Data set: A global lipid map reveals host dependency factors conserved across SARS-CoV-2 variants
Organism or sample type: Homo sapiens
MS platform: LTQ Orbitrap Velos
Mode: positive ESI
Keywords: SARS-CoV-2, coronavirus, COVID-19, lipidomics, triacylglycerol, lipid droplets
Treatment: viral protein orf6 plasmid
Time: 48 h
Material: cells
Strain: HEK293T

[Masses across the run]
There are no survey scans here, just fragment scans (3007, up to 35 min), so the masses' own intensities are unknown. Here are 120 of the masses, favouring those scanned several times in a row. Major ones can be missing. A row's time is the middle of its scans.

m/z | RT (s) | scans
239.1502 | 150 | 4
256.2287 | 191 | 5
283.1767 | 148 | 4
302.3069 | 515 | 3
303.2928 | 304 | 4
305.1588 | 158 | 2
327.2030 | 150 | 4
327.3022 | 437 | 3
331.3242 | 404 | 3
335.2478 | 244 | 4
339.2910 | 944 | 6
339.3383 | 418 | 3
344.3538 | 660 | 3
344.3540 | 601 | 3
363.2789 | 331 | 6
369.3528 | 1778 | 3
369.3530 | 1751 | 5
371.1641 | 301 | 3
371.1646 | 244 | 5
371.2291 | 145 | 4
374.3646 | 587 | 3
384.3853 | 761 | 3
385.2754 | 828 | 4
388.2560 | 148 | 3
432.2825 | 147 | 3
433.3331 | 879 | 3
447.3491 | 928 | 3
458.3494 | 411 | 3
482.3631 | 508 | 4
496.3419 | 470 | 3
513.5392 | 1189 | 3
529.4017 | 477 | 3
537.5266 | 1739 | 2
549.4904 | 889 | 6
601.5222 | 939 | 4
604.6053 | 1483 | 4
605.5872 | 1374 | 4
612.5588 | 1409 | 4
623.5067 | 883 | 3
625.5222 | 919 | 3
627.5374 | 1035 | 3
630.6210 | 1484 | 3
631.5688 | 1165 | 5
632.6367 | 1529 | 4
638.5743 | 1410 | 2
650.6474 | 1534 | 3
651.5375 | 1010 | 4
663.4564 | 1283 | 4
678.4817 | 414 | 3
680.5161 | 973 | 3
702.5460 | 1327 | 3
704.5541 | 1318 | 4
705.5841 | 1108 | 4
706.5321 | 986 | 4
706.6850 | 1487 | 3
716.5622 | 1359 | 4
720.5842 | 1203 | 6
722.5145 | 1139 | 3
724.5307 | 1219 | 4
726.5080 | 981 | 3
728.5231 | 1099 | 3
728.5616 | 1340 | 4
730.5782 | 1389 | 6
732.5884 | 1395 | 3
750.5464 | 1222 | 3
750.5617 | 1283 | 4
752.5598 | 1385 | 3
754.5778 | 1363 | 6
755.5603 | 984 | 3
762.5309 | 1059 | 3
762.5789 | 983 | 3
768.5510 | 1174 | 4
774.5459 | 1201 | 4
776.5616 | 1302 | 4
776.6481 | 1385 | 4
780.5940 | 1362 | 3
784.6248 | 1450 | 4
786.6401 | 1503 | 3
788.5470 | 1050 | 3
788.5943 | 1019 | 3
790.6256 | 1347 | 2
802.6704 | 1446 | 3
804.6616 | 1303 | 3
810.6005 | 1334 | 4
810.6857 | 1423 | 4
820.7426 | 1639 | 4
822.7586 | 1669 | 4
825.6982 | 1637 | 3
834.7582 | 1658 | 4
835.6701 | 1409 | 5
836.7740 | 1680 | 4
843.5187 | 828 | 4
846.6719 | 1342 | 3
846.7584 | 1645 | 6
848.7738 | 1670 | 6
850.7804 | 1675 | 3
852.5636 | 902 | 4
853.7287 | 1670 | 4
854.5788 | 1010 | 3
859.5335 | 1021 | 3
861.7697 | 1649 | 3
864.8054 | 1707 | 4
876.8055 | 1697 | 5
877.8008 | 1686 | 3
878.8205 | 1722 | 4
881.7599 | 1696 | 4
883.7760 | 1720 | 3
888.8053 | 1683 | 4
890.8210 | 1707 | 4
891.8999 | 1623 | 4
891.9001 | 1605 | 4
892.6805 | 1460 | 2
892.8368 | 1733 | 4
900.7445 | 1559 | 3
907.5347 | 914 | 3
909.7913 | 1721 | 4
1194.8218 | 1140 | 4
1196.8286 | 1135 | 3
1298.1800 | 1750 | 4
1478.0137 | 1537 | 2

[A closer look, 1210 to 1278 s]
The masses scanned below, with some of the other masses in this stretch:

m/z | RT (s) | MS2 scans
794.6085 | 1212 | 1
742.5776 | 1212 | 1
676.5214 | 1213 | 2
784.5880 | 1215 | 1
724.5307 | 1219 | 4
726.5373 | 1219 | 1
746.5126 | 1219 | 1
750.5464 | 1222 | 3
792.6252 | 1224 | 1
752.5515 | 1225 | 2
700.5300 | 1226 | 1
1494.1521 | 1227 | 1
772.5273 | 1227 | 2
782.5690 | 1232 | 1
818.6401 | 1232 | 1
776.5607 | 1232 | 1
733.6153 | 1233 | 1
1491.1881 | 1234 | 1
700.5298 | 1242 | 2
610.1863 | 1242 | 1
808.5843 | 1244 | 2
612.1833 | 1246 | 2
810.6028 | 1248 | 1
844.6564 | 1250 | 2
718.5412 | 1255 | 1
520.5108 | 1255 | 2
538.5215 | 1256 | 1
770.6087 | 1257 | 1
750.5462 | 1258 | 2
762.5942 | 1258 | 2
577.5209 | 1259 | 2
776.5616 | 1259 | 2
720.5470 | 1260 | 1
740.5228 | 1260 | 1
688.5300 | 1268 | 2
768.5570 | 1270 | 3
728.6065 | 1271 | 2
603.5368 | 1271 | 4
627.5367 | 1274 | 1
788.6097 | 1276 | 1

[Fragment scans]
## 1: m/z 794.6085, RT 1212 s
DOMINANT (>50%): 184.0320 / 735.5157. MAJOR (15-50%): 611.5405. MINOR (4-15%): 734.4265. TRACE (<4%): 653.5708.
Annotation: Tentative composition C46H85NO7P+.

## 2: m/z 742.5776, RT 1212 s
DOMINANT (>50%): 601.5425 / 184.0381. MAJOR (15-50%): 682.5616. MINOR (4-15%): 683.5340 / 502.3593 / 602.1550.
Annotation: Tentative composition C42H81NO7P+. A better scan would help confirm this.

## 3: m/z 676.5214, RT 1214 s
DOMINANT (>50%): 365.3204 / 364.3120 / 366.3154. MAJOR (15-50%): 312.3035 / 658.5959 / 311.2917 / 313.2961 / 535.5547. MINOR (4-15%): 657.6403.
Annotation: A weak lead: PE 32:0, C37H74NO8P, [M+H-H2O]+. The selected precursor is its M+2 isotope peak. Estimated probability 0.62.

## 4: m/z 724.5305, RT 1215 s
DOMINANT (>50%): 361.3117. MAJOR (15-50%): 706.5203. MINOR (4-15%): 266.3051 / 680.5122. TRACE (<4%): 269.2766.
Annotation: Mass differences fit H2O to 706.5203. Composition C41H75NO7P+; not identified further. Estimated probability 0.98. Likely class: Glycerophospholipids. A better scan would help confirm this.

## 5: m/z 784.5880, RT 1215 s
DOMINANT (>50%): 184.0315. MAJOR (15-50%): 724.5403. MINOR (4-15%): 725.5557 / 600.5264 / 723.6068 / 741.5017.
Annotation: Ion C44H83NO8P+, likely [M+H]+ of C44H82NO8P; structure open. Estimated probability 0.81. Likely class: Glycerophospholipids.

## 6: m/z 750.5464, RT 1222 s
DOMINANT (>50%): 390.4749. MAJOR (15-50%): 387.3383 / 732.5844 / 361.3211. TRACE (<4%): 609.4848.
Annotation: Tentative composition C43H77NO7P+. Much of the strong signal is not assigned to this ion.

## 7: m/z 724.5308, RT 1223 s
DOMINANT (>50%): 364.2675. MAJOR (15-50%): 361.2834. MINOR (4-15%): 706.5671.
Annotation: Composition C41H75NO7P+; not identified further.

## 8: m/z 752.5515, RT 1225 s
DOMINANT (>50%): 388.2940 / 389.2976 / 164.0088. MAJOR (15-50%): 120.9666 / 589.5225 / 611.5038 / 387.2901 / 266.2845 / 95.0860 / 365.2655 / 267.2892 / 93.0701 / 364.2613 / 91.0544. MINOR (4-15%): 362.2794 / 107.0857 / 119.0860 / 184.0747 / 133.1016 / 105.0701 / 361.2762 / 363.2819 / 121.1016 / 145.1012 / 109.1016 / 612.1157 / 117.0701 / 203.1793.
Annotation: Small ions: 119.0860 C9H11+, 107.0857 C8H11+, 95.0860 C7H11+, 93.0701 C7H9+, 91.0544 C7H7+. Commonly read as 91.0544 (benzyl or tropylium), though other structures fit. Formula: undetermined. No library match.

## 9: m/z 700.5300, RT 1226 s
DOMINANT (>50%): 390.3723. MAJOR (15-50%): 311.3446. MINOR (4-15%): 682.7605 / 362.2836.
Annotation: Tentative composition C39H75NO7P+. A better scan would help confirm this.

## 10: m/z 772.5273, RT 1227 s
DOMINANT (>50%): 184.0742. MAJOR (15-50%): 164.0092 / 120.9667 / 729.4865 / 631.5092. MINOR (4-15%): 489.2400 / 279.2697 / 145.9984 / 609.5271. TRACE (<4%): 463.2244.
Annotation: Mass differences fit C2H8NO4P to 631.5092. Tentative composition C43H76NNaO7P+. Estimated probability 0.76. Likely class: Glycerophospholipids.

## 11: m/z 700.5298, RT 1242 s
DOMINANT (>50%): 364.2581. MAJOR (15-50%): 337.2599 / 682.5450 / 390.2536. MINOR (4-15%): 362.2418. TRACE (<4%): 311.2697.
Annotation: Composition C39H75NO7P+; not identified further. A better scan would help confirm this.

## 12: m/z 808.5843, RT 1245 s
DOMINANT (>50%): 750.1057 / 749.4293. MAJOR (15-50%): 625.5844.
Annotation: Composition C44H84NNaO8P+; not identified further. A better scan would help confirm this. Much of the strong signal is not assigned to this ion.

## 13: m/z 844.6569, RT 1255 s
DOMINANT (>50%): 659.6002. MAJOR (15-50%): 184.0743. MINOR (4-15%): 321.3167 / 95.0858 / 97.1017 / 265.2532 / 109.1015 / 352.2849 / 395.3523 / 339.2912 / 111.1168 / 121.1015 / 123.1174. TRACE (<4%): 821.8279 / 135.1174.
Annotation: Small ions: 109.1015 C8H13+, 97.1017 C7H13+, 95.0858 C7H11+. Formula: undetermined. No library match.

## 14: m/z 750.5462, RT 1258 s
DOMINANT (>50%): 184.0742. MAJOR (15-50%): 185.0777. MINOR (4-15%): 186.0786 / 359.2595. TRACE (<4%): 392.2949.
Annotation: Assigned ions: 359.2595 C23H35O3+, 184.0742 C5H15NO4P+. Tentative composition C43H77NO7P+. Estimated probability 0.82. Likely class: Glycerophospholipids.

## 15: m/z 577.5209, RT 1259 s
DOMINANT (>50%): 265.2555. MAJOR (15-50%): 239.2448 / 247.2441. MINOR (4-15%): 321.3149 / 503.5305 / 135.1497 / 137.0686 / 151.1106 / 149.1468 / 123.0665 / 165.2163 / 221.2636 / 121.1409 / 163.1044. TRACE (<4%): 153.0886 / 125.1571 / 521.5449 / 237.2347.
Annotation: Tentative composition C37H69O4+. A better scan would help confirm this. Much of the strong signal is not assigned to this ion.

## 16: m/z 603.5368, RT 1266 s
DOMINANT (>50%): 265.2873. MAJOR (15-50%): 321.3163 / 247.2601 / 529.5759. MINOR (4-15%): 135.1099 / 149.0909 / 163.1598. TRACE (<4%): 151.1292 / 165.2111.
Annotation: Composition C39H71O4+; not identified further. A better scan would help confirm this.

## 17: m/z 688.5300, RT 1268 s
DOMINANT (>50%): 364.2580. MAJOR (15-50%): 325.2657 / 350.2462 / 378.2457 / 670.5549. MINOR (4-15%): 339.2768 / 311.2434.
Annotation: Tentative composition C38H75NO7P+. A better scan would help confirm this.

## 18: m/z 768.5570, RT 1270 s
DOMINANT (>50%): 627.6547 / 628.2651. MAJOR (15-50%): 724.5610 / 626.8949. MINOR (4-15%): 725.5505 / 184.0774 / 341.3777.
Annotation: Tentative composition C43H79NO8P+. A better scan would help confirm this. Much of the strong signal is not assigned to this ion.

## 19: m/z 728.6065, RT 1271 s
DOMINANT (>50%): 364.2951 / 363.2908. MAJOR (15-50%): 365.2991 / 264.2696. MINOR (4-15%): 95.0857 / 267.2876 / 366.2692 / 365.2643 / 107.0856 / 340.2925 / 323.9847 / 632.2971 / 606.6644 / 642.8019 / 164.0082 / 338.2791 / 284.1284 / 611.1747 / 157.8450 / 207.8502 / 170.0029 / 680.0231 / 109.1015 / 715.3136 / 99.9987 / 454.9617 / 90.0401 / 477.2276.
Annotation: Fragment formulas: 363.2908 C23H39O3+, 264.2696 C18H34N+. Tentative composition C42H82NO8+.

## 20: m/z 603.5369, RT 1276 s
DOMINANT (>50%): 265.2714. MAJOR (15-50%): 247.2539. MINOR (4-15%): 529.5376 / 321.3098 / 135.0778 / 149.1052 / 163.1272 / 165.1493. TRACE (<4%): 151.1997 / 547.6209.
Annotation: Mass differences fit C2H2O3 to 529.5376. Composition C39H71O4+; not identified further. A better scan would help confirm this. Much of the strong signal is not assigned to this ion.

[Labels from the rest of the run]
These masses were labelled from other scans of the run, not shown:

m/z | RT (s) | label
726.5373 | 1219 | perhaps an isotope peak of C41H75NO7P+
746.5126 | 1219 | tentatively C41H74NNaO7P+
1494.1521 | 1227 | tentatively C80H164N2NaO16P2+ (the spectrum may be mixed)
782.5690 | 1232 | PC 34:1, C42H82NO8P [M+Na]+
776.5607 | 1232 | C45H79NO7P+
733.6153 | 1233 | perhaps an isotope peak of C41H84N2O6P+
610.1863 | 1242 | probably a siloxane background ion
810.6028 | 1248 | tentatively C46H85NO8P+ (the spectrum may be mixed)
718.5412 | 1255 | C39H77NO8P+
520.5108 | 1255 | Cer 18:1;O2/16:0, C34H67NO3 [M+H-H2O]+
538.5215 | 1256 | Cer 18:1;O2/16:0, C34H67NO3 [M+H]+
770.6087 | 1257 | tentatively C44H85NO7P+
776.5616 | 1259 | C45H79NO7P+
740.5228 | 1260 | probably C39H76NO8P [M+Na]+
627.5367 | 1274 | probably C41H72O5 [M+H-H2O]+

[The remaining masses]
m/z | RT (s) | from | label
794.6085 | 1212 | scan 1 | tentatively C46H85NO7P+
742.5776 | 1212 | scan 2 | tentatively C42H81NO7P+
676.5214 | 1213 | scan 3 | perhaps an isotope peak of C37H73NO7P+
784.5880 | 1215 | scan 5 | probably C44H82NO8P [M+H]+
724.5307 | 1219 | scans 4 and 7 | probably C41H75NO7P+
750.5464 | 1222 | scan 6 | tentatively C43H77NO7P+ (the spectrum may be mixed)
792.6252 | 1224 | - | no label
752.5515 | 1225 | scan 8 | no label
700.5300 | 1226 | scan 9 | tentatively C39H75NO7P+
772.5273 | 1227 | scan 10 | tentatively C43H76NNaO7P+
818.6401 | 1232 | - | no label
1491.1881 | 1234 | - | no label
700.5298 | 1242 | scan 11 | probably C39H75NO7P+
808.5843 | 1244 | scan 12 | probably C44H84NNaO8P+ (the spectrum may be mixed)
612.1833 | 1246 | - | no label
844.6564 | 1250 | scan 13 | no label
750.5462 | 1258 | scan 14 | tentatively C43H77NO7P+
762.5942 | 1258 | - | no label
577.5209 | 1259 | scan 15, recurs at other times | tentatively C37H69O4+ (the spectrum may be mixed) (perhaps background, or a peak's tail)
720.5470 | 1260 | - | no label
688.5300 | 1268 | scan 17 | tentatively C38H75NO7P+
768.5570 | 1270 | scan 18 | tentatively C43H79NO8P+ (the spectrum may be mixed)
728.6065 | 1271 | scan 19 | tentatively C42H82NO8+
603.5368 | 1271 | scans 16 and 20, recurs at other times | probably C39H71O4+ (perhaps background, or a peak's tail)
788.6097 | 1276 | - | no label